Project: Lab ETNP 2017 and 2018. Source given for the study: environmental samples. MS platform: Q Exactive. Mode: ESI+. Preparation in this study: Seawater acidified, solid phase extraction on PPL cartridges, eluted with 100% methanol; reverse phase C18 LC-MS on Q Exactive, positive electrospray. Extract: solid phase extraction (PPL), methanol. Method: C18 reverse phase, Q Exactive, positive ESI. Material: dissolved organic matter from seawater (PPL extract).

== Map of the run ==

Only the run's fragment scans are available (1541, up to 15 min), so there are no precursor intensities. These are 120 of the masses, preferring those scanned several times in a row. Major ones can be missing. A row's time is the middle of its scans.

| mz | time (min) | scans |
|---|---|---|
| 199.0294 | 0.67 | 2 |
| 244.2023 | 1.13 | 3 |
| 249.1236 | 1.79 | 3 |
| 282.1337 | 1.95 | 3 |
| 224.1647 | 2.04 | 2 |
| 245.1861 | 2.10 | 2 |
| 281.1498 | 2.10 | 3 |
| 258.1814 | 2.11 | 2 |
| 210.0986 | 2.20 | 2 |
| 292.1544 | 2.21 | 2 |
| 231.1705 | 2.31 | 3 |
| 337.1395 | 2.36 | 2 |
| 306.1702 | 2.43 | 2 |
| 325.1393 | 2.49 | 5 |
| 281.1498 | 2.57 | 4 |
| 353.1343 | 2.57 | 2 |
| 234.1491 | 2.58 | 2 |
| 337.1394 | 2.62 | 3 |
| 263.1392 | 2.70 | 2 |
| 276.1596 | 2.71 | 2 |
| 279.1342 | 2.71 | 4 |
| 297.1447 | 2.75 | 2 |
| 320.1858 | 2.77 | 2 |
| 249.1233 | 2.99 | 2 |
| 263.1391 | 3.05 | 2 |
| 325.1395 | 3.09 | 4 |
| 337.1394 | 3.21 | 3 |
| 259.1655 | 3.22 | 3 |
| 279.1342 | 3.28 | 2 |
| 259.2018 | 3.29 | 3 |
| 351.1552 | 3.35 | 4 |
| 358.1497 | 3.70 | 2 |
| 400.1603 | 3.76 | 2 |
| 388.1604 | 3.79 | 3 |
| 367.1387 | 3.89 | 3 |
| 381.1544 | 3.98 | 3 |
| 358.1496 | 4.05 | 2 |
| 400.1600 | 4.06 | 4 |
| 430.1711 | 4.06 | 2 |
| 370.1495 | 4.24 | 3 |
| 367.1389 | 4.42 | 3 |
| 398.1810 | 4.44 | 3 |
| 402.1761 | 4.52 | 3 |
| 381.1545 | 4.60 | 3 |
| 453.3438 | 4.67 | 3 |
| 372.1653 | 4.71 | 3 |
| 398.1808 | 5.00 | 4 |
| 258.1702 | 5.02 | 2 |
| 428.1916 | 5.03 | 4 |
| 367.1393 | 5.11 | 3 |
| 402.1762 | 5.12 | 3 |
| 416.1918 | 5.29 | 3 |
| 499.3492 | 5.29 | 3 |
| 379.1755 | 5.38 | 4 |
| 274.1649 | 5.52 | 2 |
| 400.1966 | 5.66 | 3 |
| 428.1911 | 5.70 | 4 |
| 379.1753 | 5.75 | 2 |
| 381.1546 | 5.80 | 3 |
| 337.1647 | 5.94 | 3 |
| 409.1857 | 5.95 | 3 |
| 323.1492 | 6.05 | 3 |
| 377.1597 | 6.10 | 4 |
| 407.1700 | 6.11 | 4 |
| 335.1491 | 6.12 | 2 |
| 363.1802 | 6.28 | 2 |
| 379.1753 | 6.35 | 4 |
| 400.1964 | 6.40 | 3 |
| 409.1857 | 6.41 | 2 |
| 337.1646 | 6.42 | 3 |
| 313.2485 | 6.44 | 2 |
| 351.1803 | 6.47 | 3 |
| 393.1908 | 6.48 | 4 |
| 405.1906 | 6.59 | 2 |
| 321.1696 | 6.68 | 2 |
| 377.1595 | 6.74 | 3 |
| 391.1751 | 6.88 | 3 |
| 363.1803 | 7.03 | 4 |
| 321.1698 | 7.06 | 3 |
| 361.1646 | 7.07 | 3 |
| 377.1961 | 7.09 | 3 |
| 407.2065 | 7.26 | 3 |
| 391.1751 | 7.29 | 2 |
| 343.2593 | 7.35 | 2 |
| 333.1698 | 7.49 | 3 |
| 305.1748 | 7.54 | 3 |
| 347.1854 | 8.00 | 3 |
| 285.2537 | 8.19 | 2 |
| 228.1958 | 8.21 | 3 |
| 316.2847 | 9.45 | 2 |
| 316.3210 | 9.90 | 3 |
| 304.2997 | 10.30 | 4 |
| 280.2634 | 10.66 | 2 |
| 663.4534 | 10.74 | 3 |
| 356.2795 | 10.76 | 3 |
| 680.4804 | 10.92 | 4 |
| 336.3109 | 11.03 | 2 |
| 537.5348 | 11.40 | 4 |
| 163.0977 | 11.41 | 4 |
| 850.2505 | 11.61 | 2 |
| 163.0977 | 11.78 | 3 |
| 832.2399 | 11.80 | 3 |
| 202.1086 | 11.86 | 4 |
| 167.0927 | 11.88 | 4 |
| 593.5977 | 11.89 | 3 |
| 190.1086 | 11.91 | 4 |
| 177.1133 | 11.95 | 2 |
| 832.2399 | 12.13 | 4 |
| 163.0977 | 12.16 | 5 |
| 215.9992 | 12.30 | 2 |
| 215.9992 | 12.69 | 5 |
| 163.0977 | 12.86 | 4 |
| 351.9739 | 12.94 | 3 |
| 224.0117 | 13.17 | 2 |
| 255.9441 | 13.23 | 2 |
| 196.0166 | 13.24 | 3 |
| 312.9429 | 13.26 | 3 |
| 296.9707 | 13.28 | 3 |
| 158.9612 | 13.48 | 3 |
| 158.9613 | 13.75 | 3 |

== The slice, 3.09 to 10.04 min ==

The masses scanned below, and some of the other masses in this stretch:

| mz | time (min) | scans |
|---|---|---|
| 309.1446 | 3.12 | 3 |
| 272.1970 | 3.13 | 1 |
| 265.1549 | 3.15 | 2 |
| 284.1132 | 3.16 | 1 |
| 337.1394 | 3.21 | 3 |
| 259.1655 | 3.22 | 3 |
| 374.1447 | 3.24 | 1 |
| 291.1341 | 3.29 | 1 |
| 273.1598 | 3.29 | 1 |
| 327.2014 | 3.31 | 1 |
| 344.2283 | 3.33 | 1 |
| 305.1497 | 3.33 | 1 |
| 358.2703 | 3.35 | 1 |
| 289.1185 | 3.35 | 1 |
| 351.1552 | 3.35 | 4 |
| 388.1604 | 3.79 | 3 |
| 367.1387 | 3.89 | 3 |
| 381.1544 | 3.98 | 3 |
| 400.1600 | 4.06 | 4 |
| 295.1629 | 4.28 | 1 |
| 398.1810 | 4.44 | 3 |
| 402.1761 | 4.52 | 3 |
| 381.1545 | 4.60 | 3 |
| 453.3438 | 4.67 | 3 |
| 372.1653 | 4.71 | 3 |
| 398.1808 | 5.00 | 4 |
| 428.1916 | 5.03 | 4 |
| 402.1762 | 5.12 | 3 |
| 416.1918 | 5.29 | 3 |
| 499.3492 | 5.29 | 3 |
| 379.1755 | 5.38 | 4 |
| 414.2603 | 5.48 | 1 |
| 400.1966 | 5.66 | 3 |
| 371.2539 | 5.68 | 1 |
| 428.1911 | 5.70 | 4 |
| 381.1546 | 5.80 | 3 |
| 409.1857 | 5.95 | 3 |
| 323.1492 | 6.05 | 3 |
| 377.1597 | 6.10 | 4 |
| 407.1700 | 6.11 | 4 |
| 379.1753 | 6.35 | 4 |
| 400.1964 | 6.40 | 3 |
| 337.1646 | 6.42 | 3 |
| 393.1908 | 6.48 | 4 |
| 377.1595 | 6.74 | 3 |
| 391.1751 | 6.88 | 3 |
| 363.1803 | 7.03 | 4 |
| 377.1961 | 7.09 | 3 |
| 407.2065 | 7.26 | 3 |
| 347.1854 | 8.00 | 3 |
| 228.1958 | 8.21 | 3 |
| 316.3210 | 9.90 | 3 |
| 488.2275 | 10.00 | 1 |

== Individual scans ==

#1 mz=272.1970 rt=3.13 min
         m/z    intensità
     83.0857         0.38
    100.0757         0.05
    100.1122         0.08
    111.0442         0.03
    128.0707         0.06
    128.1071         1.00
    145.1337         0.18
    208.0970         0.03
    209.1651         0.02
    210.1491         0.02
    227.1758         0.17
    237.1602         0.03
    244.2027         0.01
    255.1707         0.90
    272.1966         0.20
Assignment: Composition C13H26N3O3+; not identified further. Estimated probability 0.96. Likely class: Carboxylic acids and derivatives.
Peak formulas, by exact mass:
  272.1966 C13H26N3O3+ precursor
  255.1707 C13H23N2O3+ loss of NH3
  227.1758 C12H23N2O2+ loss of CH3NO
  145.1337 C7H17N2O+ loss of C6H9NO2
  128.1071 C7H14NO+ loss of C6H12N2O2
  128.0707 C6H10NO2+ loss of C7H16N2O
  100.1122 C6H14N+ loss of C7H12N2O3
  100.0757 C5H10NO+ loss of C8H16N2O2
  83.0857 C6H11+ loss of C7H15N3O3

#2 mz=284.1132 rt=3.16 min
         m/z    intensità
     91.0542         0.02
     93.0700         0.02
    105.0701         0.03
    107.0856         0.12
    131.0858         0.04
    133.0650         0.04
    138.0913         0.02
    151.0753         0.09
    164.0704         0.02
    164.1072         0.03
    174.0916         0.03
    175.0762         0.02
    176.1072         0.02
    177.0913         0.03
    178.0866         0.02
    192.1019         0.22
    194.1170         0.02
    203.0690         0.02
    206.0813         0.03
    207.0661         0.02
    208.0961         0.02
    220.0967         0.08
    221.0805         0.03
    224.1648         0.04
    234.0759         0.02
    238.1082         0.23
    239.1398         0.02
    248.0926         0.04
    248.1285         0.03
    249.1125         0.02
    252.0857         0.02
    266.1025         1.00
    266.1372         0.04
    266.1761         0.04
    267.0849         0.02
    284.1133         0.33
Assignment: Composition C13H18NO6+; not identified further. Estimated probability 1.00.
Peak formulas, by exact mass:
  284.1133 C13H18NO6+ precursor
  266.1025 C13H16NO5+ loss of H2O
  248.0926 C13H14NO4+ loss of 2 H2O
  238.1082 C12H16NO4+ loss of CH2O2
  220.0967 C12H14NO3+ loss of CH2O2 + H2O
  192.1019 C11H14NO2+ loss of C2H4O4
  151.0753 C9H11O2+ loss of C4H7NO4
  133.0650 C9H9O+ loss of C4H9NO5
  107.0856 C8H11+ loss of C5H7NO6

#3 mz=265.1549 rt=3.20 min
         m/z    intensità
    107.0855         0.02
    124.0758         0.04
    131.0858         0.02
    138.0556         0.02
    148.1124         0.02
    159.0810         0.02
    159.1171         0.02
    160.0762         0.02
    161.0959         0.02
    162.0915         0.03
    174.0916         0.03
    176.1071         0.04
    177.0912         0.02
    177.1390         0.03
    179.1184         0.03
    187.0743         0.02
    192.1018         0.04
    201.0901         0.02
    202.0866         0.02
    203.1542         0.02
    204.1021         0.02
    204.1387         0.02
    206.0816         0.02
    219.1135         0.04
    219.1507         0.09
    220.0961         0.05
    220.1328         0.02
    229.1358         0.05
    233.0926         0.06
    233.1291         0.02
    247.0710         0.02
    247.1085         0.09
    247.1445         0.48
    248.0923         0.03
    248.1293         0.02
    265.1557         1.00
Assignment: Composition C14H21N2O3+; not identified further. Estimated probability 1.00.
Peak formulas, by exact mass:
  265.1557 C14H21N2O3+ precursor
  247.1445 C14H19N2O2+ loss of H2O
  233.1291 C13H17N2O2+ loss of CH4O
  220.0961 C12H14NO3+ loss of C2H7N
  219.1135 C12H15N2O2+ loss of C2H6O
  203.1542 C13H19N2+ loss of CH2O3
  202.0866 C12H12NO2+
  192.1018 C11H14NO2+ loss of C3H7NO
  179.1184 C10H15N2O+ loss of C4H6O2
  177.1390 C11H17N2+ loss of C3H4O3
  177.0912 C11H13O2+ loss of C3H8N2O
  176.1071 C11H14NO+ loss of C3H7NO2
  174.0916 C11H12NO+ loss of C3H9NO2
  162.0915 C10H12NO+ loss of C4H9NO2
  160.0762 C10H10NO+ loss of C4H11NO2
  159.1171 C12H15+ loss of C2H6N2O3
  131.0858 C10H11+ loss of C4H10N2O3
  124.0758 C7H10NO+ loss of C7H11NO2

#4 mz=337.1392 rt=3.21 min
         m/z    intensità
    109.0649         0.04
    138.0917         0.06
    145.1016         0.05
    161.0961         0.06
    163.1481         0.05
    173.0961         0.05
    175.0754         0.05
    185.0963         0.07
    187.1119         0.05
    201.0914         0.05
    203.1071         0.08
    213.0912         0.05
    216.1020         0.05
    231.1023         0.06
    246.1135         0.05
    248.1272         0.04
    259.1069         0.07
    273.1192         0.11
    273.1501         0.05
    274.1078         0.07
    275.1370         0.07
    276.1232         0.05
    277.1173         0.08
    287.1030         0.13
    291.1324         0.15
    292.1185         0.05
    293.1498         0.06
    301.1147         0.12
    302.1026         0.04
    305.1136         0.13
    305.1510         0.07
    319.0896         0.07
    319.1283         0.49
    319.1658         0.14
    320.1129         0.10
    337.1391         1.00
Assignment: Composition C16H21N2O6+; not identified further. Estimated probability 0.95.
Peak formulas, by exact mass:
  337.1391 C16H21N2O6+ precursor
  320.1129 C16H18NO6+ loss of NH3
  319.1283 C16H19N2O5+ loss of H2O
  305.1136 C15H17N2O5+ loss of CH4O
  302.1026 C16H16NO5+ loss of H2O + NH3
  293.1498 C15H21N2O4+ loss of CO2
  292.1185 C15H18NO5+ loss of CH3NO
  287.1030 C15H15N2O4+
  276.1232 C15H18NO4+ loss of CH3NO2
  274.1078 C15H16NO4+ loss of CH5NO2
  259.1069 C14H15N2O3+ loss of C2H6O3
  246.1135 C14H16NO3+ loss of C2H5NO3
  231.1023 C14H15O3+ loss of C2H6N2O3
  216.1020 C13H14NO2+ loss of C3H7NO4
  213.0912 C14H13O2+ loss of C2H8N2O4
  203.1071 C13H15O2+ loss of C3H6N2O4
  201.0914 C13H13O2+ loss of C3H8N2O4
  187.1119 C13H15O+ loss of C3H6N2O5
  185.0963 C13H13O+ loss of C3H8N2O5
  175.0754 C11H11O2+ loss of C5H10N2O4
  173.0961 C12H13O+ loss of C4H8N2O5
  163.1481 C12H19+ loss of C4H2N2O6
  161.0961 C11H13O+ loss of C5H8N2O5
  145.1016 C11H13+ loss of C5H8N2O6
  138.0917 C8H12NO+ loss of C8H9NO5
  109.0649 C7H9O+

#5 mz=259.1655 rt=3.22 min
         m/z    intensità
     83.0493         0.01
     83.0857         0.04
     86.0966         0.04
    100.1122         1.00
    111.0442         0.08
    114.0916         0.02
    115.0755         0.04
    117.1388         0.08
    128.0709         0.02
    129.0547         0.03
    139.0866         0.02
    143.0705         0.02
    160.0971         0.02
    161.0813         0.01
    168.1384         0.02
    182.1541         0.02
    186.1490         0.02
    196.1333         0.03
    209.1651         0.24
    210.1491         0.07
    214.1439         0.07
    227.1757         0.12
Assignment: Composition C12H23N2O4+; not identified further. Estimated probability 0.99.
Peak formulas, by exact mass:
  214.1439 C11H20NO3+ loss of CH3NO
  117.1388 C6H17N2+ loss of C6H6O4
  111.0442 C6H7O2+ loss of C6H16N2O2
  100.1122 C6H14N+ loss of C6H9NO4
  86.0966 C5H12N+ loss of C7H11NO4
  83.0857 C6H11+ loss of C6H12N2O4

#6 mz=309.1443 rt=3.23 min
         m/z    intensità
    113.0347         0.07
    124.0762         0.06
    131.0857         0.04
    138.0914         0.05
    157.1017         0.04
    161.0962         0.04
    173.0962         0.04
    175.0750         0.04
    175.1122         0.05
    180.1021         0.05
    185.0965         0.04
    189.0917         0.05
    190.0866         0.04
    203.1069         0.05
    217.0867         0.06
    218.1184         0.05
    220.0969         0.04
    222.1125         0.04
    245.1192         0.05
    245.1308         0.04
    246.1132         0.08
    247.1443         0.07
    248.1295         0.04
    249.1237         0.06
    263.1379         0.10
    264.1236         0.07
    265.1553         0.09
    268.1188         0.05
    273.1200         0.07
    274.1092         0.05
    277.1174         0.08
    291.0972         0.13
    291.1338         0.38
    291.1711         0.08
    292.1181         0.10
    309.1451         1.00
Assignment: Composition C15H21N2O5+; not identified further. Estimated probability 0.99.
Peak formulas, by exact mass:
  309.1451 C15H21N2O5+ precursor
  292.1181 C15H18NO5+ loss of NH3
  291.1338 C15H19N2O4+ loss of H2O
  268.1188 C13H18NO5+ loss of C2H3N
  265.1553 C14H21N2O3+ loss of CO2
  264.1236 C14H18NO4+ loss of CH3NO
  249.1237 C13H17N2O3+ loss of C2H4O2
  247.1443 C14H19N2O2+ loss of CH2O3
  246.1132 C14H16NO3+ loss of CH5NO2
  222.1125 C12H16NO3+ loss of C3H5NO2
  220.0969 C12H14NO3+ loss of C3H7NO2
  218.1184 C13H16NO2+ loss of C2H5NO3
  217.0867 C13H13O3+ loss of C2H8N2O2
  203.1069 C13H15O2+ loss of C2H6N2O3
  190.0866 C11H12NO2+ loss of C4H9NO3
  189.0917 C12H13O2+ loss of C3H8N2O3
  185.0965 C13H13O+ loss of C2H8N2O4
  180.1021 C10H14NO2+ loss of C5H7NO3
  175.1122 C12H15O+ loss of C3H6N2O4
  175.0750 C11H11O2+ loss of C4H10N2O3
  173.0962 C12H13O+ loss of C3H8N2O4
  161.0962 C11H13O+ loss of C4H8N2O4
  157.1017 C12H13+ loss of C3H8N2O5
  138.0914 C8H12NO+ loss of C7H9NO4
  131.0857 C10H11+ loss of C5H10N2O5
  124.0762 C7H10NO+ loss of C8H11NO4
  113.0347 C4H5N2O2+ loss of C11H16O3

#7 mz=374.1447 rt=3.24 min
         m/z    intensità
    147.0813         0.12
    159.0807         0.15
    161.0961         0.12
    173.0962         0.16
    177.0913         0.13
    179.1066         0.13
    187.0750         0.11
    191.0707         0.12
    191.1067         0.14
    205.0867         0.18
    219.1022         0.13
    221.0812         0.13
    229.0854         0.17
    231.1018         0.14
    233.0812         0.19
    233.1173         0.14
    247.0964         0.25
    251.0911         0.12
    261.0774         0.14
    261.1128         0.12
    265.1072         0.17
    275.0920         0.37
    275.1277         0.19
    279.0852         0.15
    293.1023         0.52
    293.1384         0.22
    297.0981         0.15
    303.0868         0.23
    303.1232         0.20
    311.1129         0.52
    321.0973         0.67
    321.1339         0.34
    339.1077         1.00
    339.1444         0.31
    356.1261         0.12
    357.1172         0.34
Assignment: C16H24NO9+; most likely C16H20O9 as [M+NH4]+. No structure assigned. Estimated probability 0.96.
Peak formulas, by exact mass:
  357.1172 C16H21O9+ loss of NH3
  339.1077 C16H19O8+ loss of H2O + NH3
  321.0973 C16H17O7+ loss of 2 H2O + NH3
  311.1129 C15H19O7+ loss of CH5NO2
  303.0868 C16H15O6+
  297.0981 C14H17O7+ loss of C2H7NO2
  293.1023 C15H17O6+
  275.0920 C15H15O5+
  265.1072 C14H17O5+ loss of C2H7NO4
  261.1128 C15H17O4+
  251.0911 C13H15O5+ loss of C3H9NO4
  247.0964 C14H15O4+
  233.1173 C14H17O3+ loss of C2H7NO6
  233.0812 C13H13O4+
  231.1018 C14H15O3+
  229.0854 C14H13O3+
  221.0812 C12H13O4+ loss of C4H11NO5
  219.1022 C13H15O3+ loss of C3H9NO6
  205.0867 C12H13O3+ loss of C4H11NO6
  191.1067 C12H15O2+ loss of C4H9NO7
  191.0707 C11H11O3+ loss of C5H13NO6
  187.0750 C12H11O2+
  179.1066 C11H15O2+ loss of C5H9NO7
  177.0913 C11H13O2+ loss of C5H11NO7
  173.0962 C12H13O+
  161.0961 C11H13O+
  159.0807 C11H11O+
  147.0813 C10H11O+

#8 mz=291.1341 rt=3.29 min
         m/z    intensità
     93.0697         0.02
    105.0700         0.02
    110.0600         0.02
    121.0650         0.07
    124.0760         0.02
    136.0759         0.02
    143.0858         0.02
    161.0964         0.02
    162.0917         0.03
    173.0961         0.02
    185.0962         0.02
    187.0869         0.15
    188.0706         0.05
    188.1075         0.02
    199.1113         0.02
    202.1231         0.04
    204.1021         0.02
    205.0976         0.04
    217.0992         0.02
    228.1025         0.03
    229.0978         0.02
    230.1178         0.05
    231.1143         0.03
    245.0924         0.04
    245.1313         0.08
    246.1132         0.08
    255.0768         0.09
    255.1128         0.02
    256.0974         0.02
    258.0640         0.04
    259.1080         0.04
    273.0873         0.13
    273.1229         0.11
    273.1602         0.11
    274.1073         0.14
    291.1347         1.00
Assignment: Composition C15H19N2O4+; not identified further. Estimated probability 0.99.
Peak formulas, by exact mass:
  291.1347 C15H19N2O4+ precursor
  274.1073 C15H16NO4+ loss of NH3
  273.1229 C15H17N2O3+ loss of H2O
  259.1080 C14H15N2O3+ loss of CH4O
  256.0974 C15H14NO3+ loss of H2O + NH3
  255.1128 C15H15N2O2+ loss of 2 H2O
  246.1132 C14H16NO3+ loss of CH3NO
  245.0924 C13H13N2O3+ loss of C2H6O
  230.1178 C14H16NO2+ loss of CH3NO2
  229.0978 C13H13N2O2+ loss of C2H6O2
  228.1025 C14H14NO2+ loss of CH5NO2
  205.0976 C11H13N2O2+ loss of C4H6O2
  204.1021 C12H14NO2+ loss of C3H5NO2
  202.1231 C13H16NO+ loss of C2H3NO3
  199.1113 C14H15O+ loss of CH4N2O3
  188.1075 C12H14NO+ loss of C3H5NO3
  188.0706 C11H10NO2+ loss of C4H9NO2
  187.0869 C11H11N2O+ loss of C4H8O3
  185.0962 C13H13O+ loss of C2H6N2O3
  173.0961 C12H13O+ loss of C3H6N2O3
  162.0917 C10H12NO+ loss of C5H7NO3
  161.0964 C11H13O+ loss of C4H6N2O3
  143.0858 C11H11+ loss of C4H8N2O4
  136.0759 C8H10NO+ loss of C7H9NO3
  124.0760 C7H10NO+ loss of C8H9NO3
  121.0650 C8H9O+ loss of C7H10N2O3
  110.0600 C6H8NO+ loss of C9H11NO3
  105.0700 C8H9+ loss of C7H10N2O4
  93.0697 C7H9+ loss of C8H10N2O4

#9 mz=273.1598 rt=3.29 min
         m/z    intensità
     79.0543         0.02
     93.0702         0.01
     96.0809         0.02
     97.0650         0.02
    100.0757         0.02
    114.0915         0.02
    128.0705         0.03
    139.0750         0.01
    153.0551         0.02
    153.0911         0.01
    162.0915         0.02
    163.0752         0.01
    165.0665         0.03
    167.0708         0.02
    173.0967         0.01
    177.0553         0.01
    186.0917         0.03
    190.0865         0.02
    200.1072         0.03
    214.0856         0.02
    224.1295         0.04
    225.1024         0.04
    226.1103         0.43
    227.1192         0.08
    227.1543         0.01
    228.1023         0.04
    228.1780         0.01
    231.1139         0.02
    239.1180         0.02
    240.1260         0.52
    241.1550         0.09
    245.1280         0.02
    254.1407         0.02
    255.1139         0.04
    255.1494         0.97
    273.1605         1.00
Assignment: Composition C16H21N2O2+; not identified further. Estimated probability 1.00.
Peak formulas, by exact mass:
  273.1605 C16H21N2O2+ precursor
  255.1494 C16H19N2O+ loss of H2O
  240.1260 C15H16N2O+•
  228.1023 C14H14NO2+ loss of C2H7N
  226.1103 C14H14N2O+•
  225.1024 C14H13N2O+

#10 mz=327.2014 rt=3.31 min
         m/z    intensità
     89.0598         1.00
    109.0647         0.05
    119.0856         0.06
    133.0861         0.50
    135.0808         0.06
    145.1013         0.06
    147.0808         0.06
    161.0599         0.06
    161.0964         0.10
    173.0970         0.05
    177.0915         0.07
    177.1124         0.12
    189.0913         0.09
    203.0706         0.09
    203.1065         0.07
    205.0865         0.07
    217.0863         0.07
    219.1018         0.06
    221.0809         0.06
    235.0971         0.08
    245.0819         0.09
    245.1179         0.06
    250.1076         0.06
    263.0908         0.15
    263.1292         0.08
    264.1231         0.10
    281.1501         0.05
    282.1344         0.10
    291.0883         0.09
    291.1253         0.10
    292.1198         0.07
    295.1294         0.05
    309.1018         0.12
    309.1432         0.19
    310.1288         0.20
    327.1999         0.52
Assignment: [M+H]+ of C14H30O8; a weak lead is heptaethylene glycol, OCCOCCOCCOCCOCCOCCOCCO or something close to it. Estimated probability 0.68.
Possible structures for C14H30O8 [M+H]+ (probability):
  13% heptaethylene glycol, OCCOCCOCCOCCOCCOCCOCCO
  87% other
Peak formulas, by exact mass:
  327.1999 C14H31O8+ precursor
  177.1124 C8H17O4+ loss of C6H14O4
  177.0915 C11H13O2+
  173.0970 C12H13O+
  161.0964 C11H13O+
  161.0599 C10H9O2+
  147.0808 C10H11O+
  145.1013 C11H13+
  135.0808 C9H11O+
  133.0861 C6H13O3+ loss of C8H18O5
  119.0856 C9H11+
  109.0647 C7H9O+
  89.0598 C4H9O2+

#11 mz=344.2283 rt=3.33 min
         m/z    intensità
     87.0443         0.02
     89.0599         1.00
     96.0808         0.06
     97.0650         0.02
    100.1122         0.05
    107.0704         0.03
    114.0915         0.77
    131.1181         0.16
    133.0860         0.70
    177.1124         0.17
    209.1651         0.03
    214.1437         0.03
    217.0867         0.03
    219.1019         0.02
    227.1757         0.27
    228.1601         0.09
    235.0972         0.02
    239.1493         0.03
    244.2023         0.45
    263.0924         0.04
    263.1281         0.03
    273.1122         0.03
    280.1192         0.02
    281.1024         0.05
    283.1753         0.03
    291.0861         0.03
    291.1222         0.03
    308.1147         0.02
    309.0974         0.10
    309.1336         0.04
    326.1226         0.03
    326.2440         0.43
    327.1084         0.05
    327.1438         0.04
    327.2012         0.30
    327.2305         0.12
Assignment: Comes out with scan 10, and together they fit one molecule, C14H30O8, as [M+H]+ there and [M+NH4]+ here. So this ion is probably C14H34NO8+.
Peak formulas, by exact mass:
  327.2012 C14H31O8+ loss of NH3
  228.1601 C12H22NO3+
  177.1124 C8H17O4+
  133.0860 C6H13O3+
  89.0599 C4H9O2+

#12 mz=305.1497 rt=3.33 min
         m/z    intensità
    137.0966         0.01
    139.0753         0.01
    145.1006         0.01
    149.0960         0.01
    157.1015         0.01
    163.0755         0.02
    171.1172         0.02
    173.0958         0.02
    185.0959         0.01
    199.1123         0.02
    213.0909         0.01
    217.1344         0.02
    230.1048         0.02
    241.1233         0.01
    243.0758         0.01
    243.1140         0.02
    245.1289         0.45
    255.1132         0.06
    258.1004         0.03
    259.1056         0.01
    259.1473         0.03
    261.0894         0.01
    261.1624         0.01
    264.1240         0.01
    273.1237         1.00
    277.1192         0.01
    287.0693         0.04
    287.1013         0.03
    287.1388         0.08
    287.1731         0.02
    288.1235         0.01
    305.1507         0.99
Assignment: Composition C16H21N2O4+; not identified further. Estimated probability 1.00.
Peak formulas, by exact mass:
  305.1507 C16H21N2O4+ precursor
  287.1388 C16H19N2O3+ loss of H2O
  273.1237 C15H17N2O3+ loss of CH4O
  255.1132 C15H15N2O2+
  245.1289 C14H17N2O2+ loss of C2H4O2

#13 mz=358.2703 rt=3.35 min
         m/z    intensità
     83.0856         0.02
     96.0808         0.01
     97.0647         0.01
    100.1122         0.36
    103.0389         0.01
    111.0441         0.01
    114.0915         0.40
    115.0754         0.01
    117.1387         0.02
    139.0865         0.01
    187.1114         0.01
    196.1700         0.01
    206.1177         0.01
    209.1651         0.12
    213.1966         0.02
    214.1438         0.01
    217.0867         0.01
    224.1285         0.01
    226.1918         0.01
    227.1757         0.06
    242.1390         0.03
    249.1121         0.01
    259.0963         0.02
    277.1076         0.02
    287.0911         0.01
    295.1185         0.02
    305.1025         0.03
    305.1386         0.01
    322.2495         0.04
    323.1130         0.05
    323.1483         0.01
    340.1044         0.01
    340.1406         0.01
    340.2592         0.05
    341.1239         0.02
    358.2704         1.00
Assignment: C18H36N3O4+; most likely C18H35N3O4 as [M+H]+. No structure assigned. Estimated probability 0.97. Likely class: Fatty Acyls.
Possible structures for C18H35N3O4 [M+H]+ (probability):
  6% 6-[6-(6-aminohexanoylamino)hexanoylamino]hexanoic acid, NCCCCCC(=O)NCCCCCC(=O)NCCCCCC(=O)O
  5% NCCCCCCNC(=O)CCCCC(=O)NCCCCCC(=O)O (in silico)
  89% other
Peak formulas, by exact mass:
  358.2704 C18H36N3O4+ precursor
  340.2592 C18H34N3O3+ loss of H2O
  322.2495 C18H32N3O2+ loss of 2 H2O
  242.1390 C12H20NO4+ loss of C6H16N2
  227.1757 C12H23N2O2+ loss of C6H13NO2
  213.1966 C12H25N2O+ loss of C6H11NO3
  209.1651 C12H21N2O+ loss of C6H15NO3
  117.1387 C6H17N2+
  114.0915 C6H12NO+
  100.1122 C6H14N+
  83.0856 C6H11+

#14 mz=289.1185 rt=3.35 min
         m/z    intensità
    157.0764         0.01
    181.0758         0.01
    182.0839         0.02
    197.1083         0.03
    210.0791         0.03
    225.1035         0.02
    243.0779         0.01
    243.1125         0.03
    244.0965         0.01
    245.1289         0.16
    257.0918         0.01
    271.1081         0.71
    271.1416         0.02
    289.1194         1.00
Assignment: C15H17N2O4+; most likely C15H16N2O4 as [M+H]+. No structure assigned. Estimated probability 0.97.
Peak formulas, by exact mass:
  289.1194 C15H17N2O4+ precursor
  271.1081 C15H15N2O3+ loss of H2O
  245.1289 C14H17N2O2+ loss of CO2
  197.1083 C13H13N2+ loss of C2H4O4

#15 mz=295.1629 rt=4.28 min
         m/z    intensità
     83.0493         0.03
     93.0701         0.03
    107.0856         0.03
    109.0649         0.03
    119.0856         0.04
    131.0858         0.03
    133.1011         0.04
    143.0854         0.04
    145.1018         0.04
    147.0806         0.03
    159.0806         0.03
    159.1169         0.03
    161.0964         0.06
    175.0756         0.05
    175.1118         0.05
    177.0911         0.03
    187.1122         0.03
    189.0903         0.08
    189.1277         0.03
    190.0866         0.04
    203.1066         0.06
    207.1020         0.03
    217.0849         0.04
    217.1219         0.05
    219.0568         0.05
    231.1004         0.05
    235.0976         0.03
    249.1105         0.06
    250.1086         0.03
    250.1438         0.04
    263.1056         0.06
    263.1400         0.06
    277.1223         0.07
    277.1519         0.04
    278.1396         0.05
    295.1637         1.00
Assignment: C13H24N2NaO4+; most likely C13H24N2O4 as [M+Na]+. No structure assigned. Estimated probability 0.90. Likely class: Fatty Acyls. This ion alone may not settle the call.
Peak formulas, by exact mass:
  295.1637 C13H24N2NaO4+ precursor
  277.1519 C13H22N2NaO3+ loss of H2O
  249.1105 C12H18NaO4+ loss of CH6N2
  207.1020 C12H15O3+
  203.1066 C13H15O2+
  190.0866 C11H12NO2+
  189.0903 C12H13O2+
  177.0911 C11H13O2+
  175.1118 C12H15O+
  175.0756 C11H11O2+
  161.0964 C11H13O+
  159.1169 C12H15+
  159.0806 C11H11O+
  147.0806 C10H11O+
  145.1018 C11H13+
  143.0854 C11H11+
  133.1011 C10H13+
  131.0858 C10H11+
  119.0856 C9H11+
  109.0649 C7H9O+ loss of C6H15N2NaO3
  107.0856 C8H11+ loss of C5H13N2NaO4
  93.0701 C7H9+
  83.0493 C5H7O+

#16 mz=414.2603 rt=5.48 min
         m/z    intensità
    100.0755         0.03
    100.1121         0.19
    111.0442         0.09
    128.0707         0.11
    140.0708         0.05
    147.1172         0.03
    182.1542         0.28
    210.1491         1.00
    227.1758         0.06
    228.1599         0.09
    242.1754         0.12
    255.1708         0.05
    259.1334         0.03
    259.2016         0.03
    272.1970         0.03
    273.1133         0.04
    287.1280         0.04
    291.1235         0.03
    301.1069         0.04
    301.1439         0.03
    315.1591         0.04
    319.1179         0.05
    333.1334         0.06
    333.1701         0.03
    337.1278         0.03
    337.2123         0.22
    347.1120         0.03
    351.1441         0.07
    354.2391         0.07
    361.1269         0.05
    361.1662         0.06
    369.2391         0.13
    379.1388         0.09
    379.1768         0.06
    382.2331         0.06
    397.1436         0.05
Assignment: C20H36N3O6+; most likely C20H35N3O6 as [M+H]+. No structure assigned. Estimated probability 0.91.
Peak formulas, by exact mass:
  382.2331 C19H32N3O5+ loss of CH4O
  369.2391 C19H33N2O5+ loss of CH3NO
  354.2391 C18H32N3O4+ loss of C2H4O2
  337.2123 C18H29N2O4+ loss of C2H7NO2
  255.1708 C13H23N2O3+ loss of C7H13NO3
  242.1754 C13H24NO3+ loss of C7H12N2O3
  228.1599 C12H22NO3+ loss of C8H14N2O3
  227.1758 C12H23N2O2+ loss of C8H13NO4
  210.1491 C12H20NO2+
  182.1542 C11H20NO+
  140.0708 C7H10NO2+
  128.0707 C6H10NO2+
  111.0442 C6H7O2+
  100.1121 C6H14N+

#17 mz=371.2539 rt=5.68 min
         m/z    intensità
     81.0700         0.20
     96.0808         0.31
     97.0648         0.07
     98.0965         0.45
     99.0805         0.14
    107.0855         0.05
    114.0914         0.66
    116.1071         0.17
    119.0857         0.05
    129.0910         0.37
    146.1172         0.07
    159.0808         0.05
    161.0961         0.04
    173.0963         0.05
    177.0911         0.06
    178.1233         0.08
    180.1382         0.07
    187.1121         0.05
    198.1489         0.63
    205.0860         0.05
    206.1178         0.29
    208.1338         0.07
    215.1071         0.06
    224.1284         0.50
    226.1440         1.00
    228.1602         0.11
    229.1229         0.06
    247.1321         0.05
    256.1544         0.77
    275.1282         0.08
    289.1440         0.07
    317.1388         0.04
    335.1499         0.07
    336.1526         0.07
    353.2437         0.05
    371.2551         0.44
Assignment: C19H35N2O5+; most likely C19H34N2O5 as [M+H]+. No structure assigned. Estimated probability 0.97.
Peak formulas, by exact mass:
  371.2551 C19H35N2O5+ precursor
  353.2437 C19H33N2O4+ loss of H2O
  256.1544 C13H22NO4+ loss of C6H13NO
  228.1602 C12H22NO3+ loss of C7H13NO2
  226.1440 C12H20NO3+ loss of C7H15NO2
  224.1284 C12H18NO3+ loss of C7H17NO2
  208.1338 C12H18NO2+ loss of C7H17NO3
  198.1489 C11H20NO2+ loss of C8H15NO3
  187.1121 C13H15O+
  180.1382 C11H18NO+ loss of C8H17NO4
  178.1233 C11H16NO+ loss of C8H19NO4
  177.0911 C11H13O2+
  173.0963 C12H13O+
  161.0961 C11H13O+
  159.0808 C11H11O+
  146.1172 C7H16NO2+
  129.0910 C7H13O2+
  119.0857 C9H11+
  116.1071 C6H14NO+
  114.0914 C6H12NO+
  107.0855 C8H11+
  99.0805 C6H11O+
  98.0965 C6H12N+
  97.0648 C6H9O+
  96.0808 C6H10N+
  81.0700 C6H9+

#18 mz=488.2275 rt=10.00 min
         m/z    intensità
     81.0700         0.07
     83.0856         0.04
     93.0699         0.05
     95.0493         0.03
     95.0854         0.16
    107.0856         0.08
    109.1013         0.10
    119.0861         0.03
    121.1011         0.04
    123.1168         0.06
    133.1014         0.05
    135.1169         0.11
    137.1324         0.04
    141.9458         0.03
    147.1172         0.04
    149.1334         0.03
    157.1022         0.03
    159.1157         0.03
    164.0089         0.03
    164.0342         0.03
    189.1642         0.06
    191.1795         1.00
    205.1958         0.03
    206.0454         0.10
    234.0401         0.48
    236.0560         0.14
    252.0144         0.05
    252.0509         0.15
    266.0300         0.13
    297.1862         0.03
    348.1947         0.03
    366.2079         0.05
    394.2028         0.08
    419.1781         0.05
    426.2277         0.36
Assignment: Composition C26H34NO8+; not identified further. Estimated probability 0.97.
Peak formulas, by exact mass:
  426.2277 C25H32NO5+ loss of CH2O3
  394.2028 C24H28NO4+ loss of C2H6O4
  366.2079 C23H28NO3+ loss of C3H6O5
  266.0300 C11H8NO7+
  252.0509 C11H10NO6+
  252.0144 C10H6NO7+
  236.0560 C11H10NO5+
  234.0401 C11H8NO5+
  206.0454 C10H8NO4+
  191.1795 C14H23+
  189.1642 C14H21+
  137.1324 C10H17+
  135.1169 C10H15+
  133.1014 C10H13+
  123.1168 C9H15+
  109.1013 C8H13+
  107.0856 C8H11+
  95.0854 C7H11+
  93.0699 C7H9+
  81.0700 C6H9+

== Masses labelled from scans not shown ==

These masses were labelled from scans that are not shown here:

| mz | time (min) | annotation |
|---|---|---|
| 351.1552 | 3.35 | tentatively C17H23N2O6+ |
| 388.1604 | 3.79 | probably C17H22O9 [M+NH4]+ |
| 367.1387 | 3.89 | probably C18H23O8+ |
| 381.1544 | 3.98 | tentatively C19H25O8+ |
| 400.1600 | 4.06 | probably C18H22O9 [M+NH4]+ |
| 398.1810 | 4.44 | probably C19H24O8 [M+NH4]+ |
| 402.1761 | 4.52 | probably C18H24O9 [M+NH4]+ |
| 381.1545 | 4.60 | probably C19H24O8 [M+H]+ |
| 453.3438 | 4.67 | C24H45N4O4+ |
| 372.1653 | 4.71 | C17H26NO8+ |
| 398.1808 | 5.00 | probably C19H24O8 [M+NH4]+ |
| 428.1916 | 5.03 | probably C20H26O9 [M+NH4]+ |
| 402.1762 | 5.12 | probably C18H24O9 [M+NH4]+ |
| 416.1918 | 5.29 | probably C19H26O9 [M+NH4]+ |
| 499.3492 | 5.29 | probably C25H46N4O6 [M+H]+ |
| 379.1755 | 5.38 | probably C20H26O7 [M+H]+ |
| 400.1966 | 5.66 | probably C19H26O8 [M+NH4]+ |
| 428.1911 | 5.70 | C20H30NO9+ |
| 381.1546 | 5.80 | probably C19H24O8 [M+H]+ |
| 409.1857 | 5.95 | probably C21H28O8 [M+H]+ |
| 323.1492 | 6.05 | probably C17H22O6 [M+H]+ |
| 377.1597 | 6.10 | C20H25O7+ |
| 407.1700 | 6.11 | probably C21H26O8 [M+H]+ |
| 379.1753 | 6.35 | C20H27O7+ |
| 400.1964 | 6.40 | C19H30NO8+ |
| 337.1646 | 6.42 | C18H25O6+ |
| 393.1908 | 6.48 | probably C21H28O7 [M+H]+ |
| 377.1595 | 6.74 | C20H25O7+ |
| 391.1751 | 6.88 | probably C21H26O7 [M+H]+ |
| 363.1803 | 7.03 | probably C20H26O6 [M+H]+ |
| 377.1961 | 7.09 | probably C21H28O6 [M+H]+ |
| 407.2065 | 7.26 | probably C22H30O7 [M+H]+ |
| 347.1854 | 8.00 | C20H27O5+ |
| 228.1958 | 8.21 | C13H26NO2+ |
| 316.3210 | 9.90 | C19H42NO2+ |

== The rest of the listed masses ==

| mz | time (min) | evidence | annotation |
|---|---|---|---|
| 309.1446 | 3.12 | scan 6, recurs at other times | C15H21N2O5+ (perhaps background, or a peak's tail) |
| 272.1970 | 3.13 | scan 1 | C13H26N3O3+ |
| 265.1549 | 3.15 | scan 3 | C14H21N2O3+ |
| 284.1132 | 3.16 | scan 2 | C13H18NO6+ |
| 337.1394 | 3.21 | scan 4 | C16H21N2O6+ |
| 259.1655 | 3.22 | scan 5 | C12H23N2O4+ |
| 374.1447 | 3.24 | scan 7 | probably C16H20O9 [M+NH4]+ |
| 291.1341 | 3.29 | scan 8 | C15H19N2O4+ |
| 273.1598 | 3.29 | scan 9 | C16H21N2O2+ |
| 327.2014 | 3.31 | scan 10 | tentatively heptaethylene glycol or an isomer, C14H30O8 [M+H]+, usually a lab contaminant |
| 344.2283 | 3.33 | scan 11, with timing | probably [M+NH4]+ of the molecule that gives 327.2014 (tentatively heptaethylene glycol or an isomer), usually a lab contaminant |
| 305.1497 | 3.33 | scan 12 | C16H21N2O4+ |
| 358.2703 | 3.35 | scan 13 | probably C18H35N3O4 [M+H]+ |
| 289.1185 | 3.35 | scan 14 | probably C15H16N2O4 [M+H]+ |
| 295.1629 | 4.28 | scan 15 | probably C13H24N2O4 [M+Na]+ |
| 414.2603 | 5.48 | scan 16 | probably C20H35N3O6 [M+H]+ |
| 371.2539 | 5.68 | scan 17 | probably C19H34N2O5 [M+H]+ |
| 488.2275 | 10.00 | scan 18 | C26H34NO8+ |

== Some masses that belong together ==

- At 3.31 min, 2 masses probably come from one molecule, tentatively heptaethylene glycol or an isomer (C14H30O8), usually a lab contaminant: 327.2014 [M+H]+ and 344.2283 [M+NH4]+.